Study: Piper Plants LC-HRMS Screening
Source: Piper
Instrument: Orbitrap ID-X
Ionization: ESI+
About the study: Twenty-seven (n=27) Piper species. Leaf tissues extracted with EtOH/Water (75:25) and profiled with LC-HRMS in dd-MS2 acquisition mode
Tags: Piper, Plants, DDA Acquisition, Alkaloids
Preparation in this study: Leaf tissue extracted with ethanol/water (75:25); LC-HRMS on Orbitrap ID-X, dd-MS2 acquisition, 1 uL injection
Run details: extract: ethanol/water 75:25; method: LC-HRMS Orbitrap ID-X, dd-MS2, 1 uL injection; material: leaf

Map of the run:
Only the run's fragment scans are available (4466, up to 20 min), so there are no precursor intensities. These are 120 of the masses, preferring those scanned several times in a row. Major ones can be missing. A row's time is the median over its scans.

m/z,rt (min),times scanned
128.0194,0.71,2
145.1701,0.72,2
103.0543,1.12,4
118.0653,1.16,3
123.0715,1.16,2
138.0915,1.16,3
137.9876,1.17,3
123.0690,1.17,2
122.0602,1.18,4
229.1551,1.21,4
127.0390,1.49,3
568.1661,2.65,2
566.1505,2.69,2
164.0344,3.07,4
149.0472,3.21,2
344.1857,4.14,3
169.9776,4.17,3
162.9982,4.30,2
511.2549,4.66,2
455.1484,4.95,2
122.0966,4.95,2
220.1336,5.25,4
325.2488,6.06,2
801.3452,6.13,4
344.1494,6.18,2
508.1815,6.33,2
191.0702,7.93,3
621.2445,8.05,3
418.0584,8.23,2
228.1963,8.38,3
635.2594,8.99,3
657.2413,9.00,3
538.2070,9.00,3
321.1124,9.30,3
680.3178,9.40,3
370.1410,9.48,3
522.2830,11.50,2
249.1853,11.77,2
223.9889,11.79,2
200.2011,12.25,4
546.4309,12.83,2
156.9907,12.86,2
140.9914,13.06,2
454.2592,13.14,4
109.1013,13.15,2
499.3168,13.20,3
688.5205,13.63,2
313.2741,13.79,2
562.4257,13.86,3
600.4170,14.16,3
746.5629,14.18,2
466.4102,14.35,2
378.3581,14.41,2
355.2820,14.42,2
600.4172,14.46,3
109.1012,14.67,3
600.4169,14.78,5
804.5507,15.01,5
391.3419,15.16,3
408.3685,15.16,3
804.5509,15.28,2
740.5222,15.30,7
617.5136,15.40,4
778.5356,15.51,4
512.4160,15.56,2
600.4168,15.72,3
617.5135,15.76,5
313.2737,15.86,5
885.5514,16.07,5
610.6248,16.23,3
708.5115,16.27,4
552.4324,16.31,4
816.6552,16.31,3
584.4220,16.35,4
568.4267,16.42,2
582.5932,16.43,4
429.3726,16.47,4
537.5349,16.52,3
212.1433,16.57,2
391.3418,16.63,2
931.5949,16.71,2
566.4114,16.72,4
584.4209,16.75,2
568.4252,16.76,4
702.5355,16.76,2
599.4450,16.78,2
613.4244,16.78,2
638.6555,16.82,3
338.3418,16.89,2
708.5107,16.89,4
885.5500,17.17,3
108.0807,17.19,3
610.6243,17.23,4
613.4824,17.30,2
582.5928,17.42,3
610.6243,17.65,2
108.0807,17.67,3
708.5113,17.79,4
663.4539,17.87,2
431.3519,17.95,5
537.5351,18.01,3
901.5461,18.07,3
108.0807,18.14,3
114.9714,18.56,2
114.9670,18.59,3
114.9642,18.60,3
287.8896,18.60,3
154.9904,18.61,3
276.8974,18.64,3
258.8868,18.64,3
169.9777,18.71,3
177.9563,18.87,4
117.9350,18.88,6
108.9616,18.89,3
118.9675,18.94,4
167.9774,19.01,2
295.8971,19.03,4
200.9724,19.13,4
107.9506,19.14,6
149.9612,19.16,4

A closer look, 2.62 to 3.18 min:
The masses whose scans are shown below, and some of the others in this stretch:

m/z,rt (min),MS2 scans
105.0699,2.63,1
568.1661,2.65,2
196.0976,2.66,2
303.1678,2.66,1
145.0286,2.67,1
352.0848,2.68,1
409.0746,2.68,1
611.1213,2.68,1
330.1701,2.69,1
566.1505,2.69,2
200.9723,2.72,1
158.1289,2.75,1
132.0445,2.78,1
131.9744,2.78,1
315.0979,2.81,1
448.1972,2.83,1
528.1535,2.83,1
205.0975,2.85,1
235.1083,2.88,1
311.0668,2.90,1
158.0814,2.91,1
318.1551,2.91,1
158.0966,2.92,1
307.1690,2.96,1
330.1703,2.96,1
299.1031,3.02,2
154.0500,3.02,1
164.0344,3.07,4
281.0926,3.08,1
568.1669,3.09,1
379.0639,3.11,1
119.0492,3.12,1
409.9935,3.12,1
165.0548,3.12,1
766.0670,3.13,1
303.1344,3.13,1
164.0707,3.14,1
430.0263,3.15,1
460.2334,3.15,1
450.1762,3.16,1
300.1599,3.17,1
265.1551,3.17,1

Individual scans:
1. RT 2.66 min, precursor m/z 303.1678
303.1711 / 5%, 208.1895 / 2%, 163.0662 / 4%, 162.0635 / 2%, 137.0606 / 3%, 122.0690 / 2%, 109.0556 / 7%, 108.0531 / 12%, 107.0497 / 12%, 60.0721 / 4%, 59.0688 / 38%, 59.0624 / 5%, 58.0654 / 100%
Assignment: Ion formula probably C17H23N2O3+.
Annotated peaks:
  m/z 58.0654 C3H8N+
  m/z 107.0497 C7H7O+
  m/z 303.1711 precursor

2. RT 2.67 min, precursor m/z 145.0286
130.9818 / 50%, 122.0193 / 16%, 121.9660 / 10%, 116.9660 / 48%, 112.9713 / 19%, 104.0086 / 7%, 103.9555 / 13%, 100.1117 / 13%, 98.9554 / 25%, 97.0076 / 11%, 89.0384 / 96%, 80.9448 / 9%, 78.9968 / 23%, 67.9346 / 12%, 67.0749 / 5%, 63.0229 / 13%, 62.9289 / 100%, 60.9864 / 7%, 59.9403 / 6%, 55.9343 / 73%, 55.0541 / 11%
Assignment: Ion formula probably C9H5O2+. Possibly formed in the source. Much of the strong signal is not assigned to this ion.

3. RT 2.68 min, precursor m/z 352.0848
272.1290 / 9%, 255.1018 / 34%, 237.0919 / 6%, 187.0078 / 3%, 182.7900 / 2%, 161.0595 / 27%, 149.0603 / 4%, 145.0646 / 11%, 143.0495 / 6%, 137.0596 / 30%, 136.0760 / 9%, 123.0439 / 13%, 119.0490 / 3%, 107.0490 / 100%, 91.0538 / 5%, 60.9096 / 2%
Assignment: The ion is C16H18NO6S+.
Annotated peaks:
  m/z 91.0538 C7H7+
  m/z 107.0490 C7H7O+
  m/z 123.0439 C7H7O2+
  m/z 136.0760 C8H10NO+
  m/z 137.0596 C8H9O2+
  m/z 143.0495 C10H7O+
  m/z 145.0646 C10H9O+
  m/z 161.0595 C10H9O2+
  m/z 255.1018 C16H15O3+

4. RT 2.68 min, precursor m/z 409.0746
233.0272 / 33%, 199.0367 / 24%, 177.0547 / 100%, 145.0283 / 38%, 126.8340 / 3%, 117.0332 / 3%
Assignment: [M+Na]+ of C16H18O11, probably O-Feruloylgalactaric acid, COc1cc(C=CC(=O)OC(C(=O)O)C(O)C(O)C(O)C(=O)O)ccc1O. Class: Organooxygen compounds.
Annotated peaks:
  m/z 145.0283 C9H5O2+
  m/z 177.0547 C10H9O3+ feruloyl acylium
  m/z 199.0367 C10H8NaO3+
  m/z 233.0272 C6H10NaO8+
Ranked candidates for C16H18O11 [M+Na]+:
  O-Feruloylgalactaric acid, COc1cc(C=CC(=O)OC(C(=O)O)C(O)C(O)C(O)C(=O)O)ccc1O (0.85)
  something else (0.15)

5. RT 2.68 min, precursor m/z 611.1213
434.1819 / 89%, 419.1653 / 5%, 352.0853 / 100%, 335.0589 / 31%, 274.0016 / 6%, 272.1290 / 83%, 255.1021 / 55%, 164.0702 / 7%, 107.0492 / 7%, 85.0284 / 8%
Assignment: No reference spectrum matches. No formula scored well. By mass alone: 107.0492 C7H7O+, 85.0284 C4H5O2+.

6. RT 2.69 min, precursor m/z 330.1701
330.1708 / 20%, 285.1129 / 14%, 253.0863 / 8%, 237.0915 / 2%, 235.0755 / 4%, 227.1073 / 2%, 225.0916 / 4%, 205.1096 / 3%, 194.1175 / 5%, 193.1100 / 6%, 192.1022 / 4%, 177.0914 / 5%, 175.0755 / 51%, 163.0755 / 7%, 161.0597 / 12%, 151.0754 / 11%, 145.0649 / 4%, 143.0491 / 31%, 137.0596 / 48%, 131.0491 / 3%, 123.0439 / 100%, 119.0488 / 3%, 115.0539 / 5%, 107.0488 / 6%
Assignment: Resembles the [M+H]+ spectrum of O-methylarmepavine (COc1ccc(CC2c3cc(OC)c(OC)cc3CCN2C)cc1, m/z 328.1907); the precursor differs by +O -CH2. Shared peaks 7, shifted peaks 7. Formula C19H23NO4, [M+H]+. Treat the relationship as a lead only.
Annotated peaks:
  m/z 115.0539 C9H7+
  m/z 123.0439 C7H7O2+
  m/z 137.0596 C8H9O2+
  m/z 143.0491 C10H7O+
  m/z 145.0649 C10H9O+
  m/z 151.0754 C9H11O2+
  m/z 161.0597 C10H9O2+
  m/z 163.0755 C10H11O2+
  m/z 175.0755 C11H11O2+
  m/z 177.0914 C11H13O2+
  m/z 192.1022 C11H14NO2+
  m/z 225.0916 C15H13O2+
  m/z 227.1073 C15H15O2+
  m/z 253.0863 C16H13O3+
  m/z 285.1129 C17H17O4+
  m/z 330.1708 precursor

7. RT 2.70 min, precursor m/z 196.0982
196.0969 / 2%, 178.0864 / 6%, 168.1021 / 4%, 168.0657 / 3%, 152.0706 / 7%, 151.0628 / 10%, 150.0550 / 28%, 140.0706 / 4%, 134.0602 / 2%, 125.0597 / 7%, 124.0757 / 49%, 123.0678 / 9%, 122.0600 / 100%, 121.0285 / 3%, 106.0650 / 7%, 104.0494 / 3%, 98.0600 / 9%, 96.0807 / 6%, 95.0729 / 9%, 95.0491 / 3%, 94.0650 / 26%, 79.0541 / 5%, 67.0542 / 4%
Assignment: The ion is C10H14NO3+.
Annotated peaks:
  m/z 79.0541 C6H7+
  m/z 94.0650 C6H8N+
  m/z 96.0807 C6H10N+
  m/z 98.0600 C5H8NO+
  m/z 106.0650 C7H8N+
  m/z 122.0600 C7H8NO+
  m/z 124.0757 C7H10NO+
  m/z 125.0597 C7H9O2+
  m/z 140.0706 C7H10NO2+
  m/z 150.0550 C8H8NO2+
  m/z 151.0628 C8H9NO2+•
  m/z 152.0706 C8H10NO2+
  m/z 168.1021 C9H14NO2+
  m/z 178.0864 C10H12NO2+
  m/z 196.0969 precursor
Ranked candidates for C10H13NO3 [M+H]+:
  1-ethoxy-6-methyl-1,3-dihydrofuro[3,4-c]pyridin-7-ol, CCOC1OCc2cnc(C)c(O)c21 (0.10)
  something else (0.90)

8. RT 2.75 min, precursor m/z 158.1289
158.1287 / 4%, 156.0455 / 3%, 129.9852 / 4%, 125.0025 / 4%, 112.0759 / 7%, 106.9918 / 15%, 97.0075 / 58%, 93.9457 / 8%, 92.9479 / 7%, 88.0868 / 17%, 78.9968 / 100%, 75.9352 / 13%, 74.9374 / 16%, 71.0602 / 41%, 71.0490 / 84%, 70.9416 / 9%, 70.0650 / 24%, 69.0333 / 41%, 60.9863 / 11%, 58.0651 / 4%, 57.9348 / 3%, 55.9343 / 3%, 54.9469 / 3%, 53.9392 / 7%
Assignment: Ion formula probably C7H16N3O+. This spectrum alone may not be enough to confirm it.

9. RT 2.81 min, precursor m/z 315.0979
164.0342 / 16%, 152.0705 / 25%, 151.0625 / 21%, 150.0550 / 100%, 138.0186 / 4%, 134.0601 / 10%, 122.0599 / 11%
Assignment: Ion formula probably C16H15N2O5+. This ion alone may not settle the call.
Annotated peaks:
  m/z 122.0599 C7H8NO+
  m/z 134.0601 C8H8NO+
  m/z 138.0186 C6H4NO3+
  m/z 150.0550 C8H8NO2+
  m/z 151.0625 C8H9NO2+•
  m/z 152.0705 C8H10NO2+
  m/z 164.0342 C8H6NO3+

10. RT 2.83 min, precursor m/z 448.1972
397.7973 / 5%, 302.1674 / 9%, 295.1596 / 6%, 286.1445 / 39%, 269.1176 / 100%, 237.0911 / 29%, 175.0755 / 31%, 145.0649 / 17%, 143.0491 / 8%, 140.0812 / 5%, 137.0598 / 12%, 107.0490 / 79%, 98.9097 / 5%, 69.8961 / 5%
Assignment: Tentatively COc1cc2c(cc1O)C(Cc1ccc(OC3OC(CO)C(O)C(O)C3O)cc1)NCC2 or a related isomer (C23H29NO8, [M+H]+). Class: Isoquinolines and derivatives.
Annotated peaks:
  m/z 107.0490 C7H7O+
  m/z 137.0598 C8H9O2+
  m/z 143.0491 C10H7O+
  m/z 145.0649 C10H9O+
  m/z 175.0755 C11H11O2+
  m/z 237.0911 C16H13O2+
  m/z 269.1176 C17H17O3+
  m/z 286.1445 C17H20NO3+

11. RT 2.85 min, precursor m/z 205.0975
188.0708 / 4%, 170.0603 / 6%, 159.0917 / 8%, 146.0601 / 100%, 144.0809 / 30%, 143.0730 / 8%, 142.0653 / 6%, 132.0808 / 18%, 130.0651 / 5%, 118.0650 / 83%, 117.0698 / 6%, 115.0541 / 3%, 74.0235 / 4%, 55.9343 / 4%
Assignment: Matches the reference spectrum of Tryptophan. Formula C11H12N2O2, ion [M+H]+, structure NC(Cc1c[nH]c2ccccc12)C(=O)O.
Annotated peaks:
  m/z 74.0235 C2H4NO2+
  m/z 115.0541 C9H7+
  m/z 117.0698 C9H9+
  m/z 118.0650 C8H8N+ (*c1c[nH]c2ccccc12)
  m/z 130.0651 C9H8N+ indolylmethyl (quinolinium)
  m/z 132.0808 C9H10N+ (*Cc1c[nH]c2ccccc12)
  m/z 142.0653 C10H8N+
  m/z 144.0809 C10H10N+
  m/z 146.0601 C9H8NO+
  m/z 159.0917 C10H11N2+ tryptophan immonium
  m/z 170.0603 C11H8NO+
  m/z 188.0708 C11H10NO2+

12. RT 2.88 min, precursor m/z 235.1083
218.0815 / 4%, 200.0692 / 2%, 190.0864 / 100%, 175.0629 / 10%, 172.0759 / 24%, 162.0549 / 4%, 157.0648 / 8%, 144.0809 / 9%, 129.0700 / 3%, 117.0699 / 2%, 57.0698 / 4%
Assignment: The ion is C12H15N2O3+.
Annotated peaks:
  m/z 57.0698 C4H9+
  m/z 144.0809 C10H10N+
  m/z 157.0648 C11H9O+
  m/z 172.0759 C11H10NO+
  m/z 175.0629 C10H9NO2+•
  m/z 190.0864 C11H12NO2+

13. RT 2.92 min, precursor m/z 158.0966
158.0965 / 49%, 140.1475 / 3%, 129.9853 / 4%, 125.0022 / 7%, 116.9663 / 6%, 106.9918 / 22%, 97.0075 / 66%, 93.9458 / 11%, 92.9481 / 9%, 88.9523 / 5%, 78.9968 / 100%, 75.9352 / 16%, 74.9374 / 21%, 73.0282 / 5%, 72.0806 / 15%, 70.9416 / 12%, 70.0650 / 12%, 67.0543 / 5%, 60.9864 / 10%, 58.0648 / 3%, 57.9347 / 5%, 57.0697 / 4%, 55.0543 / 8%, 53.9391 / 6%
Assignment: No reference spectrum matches. No formula scored well.

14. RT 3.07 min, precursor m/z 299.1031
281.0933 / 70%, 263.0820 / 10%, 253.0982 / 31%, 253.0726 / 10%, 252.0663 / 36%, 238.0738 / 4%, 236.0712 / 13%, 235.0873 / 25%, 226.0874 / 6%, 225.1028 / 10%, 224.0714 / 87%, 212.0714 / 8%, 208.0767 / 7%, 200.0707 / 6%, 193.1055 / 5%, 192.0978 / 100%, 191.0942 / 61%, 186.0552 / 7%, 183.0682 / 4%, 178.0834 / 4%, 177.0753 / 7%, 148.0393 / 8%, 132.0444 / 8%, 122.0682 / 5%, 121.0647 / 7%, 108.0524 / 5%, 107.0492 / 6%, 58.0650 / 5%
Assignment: Likely formula C16H14N2O4 ([M+H]+, ion C16H15N2O4+).

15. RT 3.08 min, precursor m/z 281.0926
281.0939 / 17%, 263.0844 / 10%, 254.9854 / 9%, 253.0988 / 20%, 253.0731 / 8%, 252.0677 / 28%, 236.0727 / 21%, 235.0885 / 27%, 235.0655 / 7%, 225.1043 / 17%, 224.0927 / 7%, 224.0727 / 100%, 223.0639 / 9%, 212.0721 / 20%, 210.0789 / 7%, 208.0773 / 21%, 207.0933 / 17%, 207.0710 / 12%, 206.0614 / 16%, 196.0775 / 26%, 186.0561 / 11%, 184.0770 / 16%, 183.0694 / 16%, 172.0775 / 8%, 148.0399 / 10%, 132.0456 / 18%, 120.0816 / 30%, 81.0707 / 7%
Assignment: Appears at about the same time as scan 14, and the two masses fit one molecule, C16H14N2O4, as [M+H]+ there and [M+H-H2O]+ here. The ion is then C16H13N2O3+.

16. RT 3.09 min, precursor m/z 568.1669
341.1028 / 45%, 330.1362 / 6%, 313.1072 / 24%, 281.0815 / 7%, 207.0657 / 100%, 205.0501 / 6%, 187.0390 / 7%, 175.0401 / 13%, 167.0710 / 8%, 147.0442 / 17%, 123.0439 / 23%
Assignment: Ion formula probably C25H30NO14+.
Annotated peaks:
  m/z 123.0439 C7H7O2+
  m/z 147.0442 C9H7O2+
  m/z 167.0710 C9H11O3+
  m/z 187.0390 C11H7O3+
  m/z 205.0501 C11H9O4+
  m/z 207.0657 C11H11O4+
  m/z 281.0815 C17H13O4+
  m/z 313.1072 C18H17O5+
  m/z 341.1028 C19H17O6+

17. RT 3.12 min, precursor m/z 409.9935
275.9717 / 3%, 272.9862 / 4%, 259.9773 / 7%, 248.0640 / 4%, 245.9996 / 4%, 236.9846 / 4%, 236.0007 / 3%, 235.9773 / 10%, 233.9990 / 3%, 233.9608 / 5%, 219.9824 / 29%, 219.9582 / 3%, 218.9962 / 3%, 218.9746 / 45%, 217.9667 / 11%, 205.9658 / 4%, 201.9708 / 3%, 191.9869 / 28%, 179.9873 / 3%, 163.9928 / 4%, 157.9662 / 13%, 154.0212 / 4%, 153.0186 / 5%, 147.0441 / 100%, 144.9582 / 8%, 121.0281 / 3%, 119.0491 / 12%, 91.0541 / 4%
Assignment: Reads as inorganic or metal-containing ion.

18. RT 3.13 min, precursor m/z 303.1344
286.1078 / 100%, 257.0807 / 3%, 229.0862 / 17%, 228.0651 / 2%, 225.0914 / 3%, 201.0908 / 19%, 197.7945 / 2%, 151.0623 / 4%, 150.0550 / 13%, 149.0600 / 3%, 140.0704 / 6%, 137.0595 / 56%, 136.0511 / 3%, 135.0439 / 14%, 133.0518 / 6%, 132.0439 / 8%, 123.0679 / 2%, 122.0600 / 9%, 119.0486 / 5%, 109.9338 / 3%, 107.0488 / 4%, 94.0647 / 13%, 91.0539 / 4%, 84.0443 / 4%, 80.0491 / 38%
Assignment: The ion is C16H19N2O4+.
Annotated peaks:
  m/z 80.0491 C5H6N+
  m/z 91.0539 C7H7+
  m/z 94.0647 C6H8N+
  m/z 119.0486 C8H7O+
  m/z 122.0600 C7H8NO+
  m/z 132.0439 C8H6NO+
  m/z 135.0439 C8H7O2+
  m/z 137.0595 C8H9O2+
  m/z 140.0704 C7H10NO2+
  m/z 150.0550 C8H8NO2+
  m/z 201.0908 C13H13O2+
  m/z 229.0862 C14H13O3+
  m/z 286.1078 C16H16NO4+

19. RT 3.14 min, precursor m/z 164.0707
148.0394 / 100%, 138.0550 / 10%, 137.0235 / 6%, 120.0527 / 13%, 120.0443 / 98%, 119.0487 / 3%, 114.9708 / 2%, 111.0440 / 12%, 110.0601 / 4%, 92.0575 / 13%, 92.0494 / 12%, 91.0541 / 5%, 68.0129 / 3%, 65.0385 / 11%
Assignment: The ion is C9H10NO2+.
Annotated peaks:
  m/z 65.0385 C5H5+
  m/z 91.0541 C7H7+
  m/z 92.0494 C6H6N+
  m/z 110.0601 C6H8NO+
  m/z 111.0440 C6H7O2+
  m/z 120.0443 C7H6NO+
  m/z 138.0550 C7H8NO2+
  m/z 148.0394 C8H6NO2+

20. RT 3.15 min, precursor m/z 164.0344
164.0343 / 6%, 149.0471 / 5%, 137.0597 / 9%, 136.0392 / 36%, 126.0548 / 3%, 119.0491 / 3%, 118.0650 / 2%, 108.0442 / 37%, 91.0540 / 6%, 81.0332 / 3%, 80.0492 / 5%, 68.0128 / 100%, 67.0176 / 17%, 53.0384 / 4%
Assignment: The ion is C8H6NO3+.
Annotated peaks:
  m/z 67.0176 C4H3O+
  m/z 68.0128 C3H2NO+
  m/z 80.0492 C5H6N+
  m/z 108.0442 C6H6NO+
  m/z 136.0392 C7H6NO2+
  m/z 164.0343 precursor

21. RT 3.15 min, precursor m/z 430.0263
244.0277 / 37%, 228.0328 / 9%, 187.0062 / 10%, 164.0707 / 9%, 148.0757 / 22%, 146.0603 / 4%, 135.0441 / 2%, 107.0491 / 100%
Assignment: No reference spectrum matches. Tentative formulas, best first: C16H16NO9S2+ 0.57. If C16H16NO9S2+: fragments: 244.0277 C9H10NO5S+, 228.0328 C9H10NO4S+, 187.0062 C7H7O4S+, 164.0707 C9H10NO2+, 148.0757 C9H10NO+, 107.0491 C7H7O+.

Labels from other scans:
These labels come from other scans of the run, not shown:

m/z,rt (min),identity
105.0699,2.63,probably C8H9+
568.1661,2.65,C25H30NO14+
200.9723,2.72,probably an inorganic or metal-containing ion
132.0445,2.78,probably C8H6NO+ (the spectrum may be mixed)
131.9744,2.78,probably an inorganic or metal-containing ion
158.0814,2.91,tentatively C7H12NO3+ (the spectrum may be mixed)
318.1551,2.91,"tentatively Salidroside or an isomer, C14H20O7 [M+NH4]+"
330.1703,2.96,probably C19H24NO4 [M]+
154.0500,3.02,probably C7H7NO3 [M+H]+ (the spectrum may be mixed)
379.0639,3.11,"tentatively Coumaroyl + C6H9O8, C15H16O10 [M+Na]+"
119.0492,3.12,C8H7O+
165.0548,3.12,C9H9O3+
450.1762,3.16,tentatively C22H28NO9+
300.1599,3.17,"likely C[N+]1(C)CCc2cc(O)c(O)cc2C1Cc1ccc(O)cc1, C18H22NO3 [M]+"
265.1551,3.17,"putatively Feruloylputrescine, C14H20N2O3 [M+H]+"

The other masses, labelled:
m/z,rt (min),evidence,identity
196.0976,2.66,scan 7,C10H14NO3+
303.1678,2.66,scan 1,tentatively C17H23N2O3+
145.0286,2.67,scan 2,tentatively C9H5O2+ (the spectrum may be mixed)
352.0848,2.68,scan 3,C16H18NO6S+
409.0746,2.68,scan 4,"likely O-Feruloylgalactaric acid, C16H18O11 [M+Na]+"
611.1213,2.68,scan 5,unknown
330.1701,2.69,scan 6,probably C19H23NO4 [M+H]+
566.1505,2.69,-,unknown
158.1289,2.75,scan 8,tentatively C7H16N3O+
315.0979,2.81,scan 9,tentatively C16H15N2O5+
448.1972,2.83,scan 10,"tentatively COc1cc2c(cc1O)C(Cc1ccc(OC3OC(CO)C(O)C(O)C3O)cc1)NCC2 or an isomer, C23H29NO8 [M+H]+"
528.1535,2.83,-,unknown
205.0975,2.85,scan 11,"putatively Tryptophan, C11H12N2O2 [M+H]+"
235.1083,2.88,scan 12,C12H15N2O3+
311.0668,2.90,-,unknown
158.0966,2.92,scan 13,unknown
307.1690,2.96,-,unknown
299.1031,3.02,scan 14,probably C16H14N2O4 [M+H]+
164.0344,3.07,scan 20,C8H6NO3+
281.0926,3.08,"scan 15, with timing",probably [M+H-H2O]+ of the molecule that gives 299.1031 (C16H14N2O4)
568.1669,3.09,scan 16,tentatively C25H30NO14+
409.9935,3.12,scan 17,probably an inorganic or metal-containing ion
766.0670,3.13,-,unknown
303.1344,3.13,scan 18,C16H19N2O4+
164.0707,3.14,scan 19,C9H10NO2+
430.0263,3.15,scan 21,unknown
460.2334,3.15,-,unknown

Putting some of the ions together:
- At 3.02 min, 2 masses probably come from one molecule, C16H14N2O4: 299.1031 [M+H]+ and 281.0926 [M+H-H2O]+.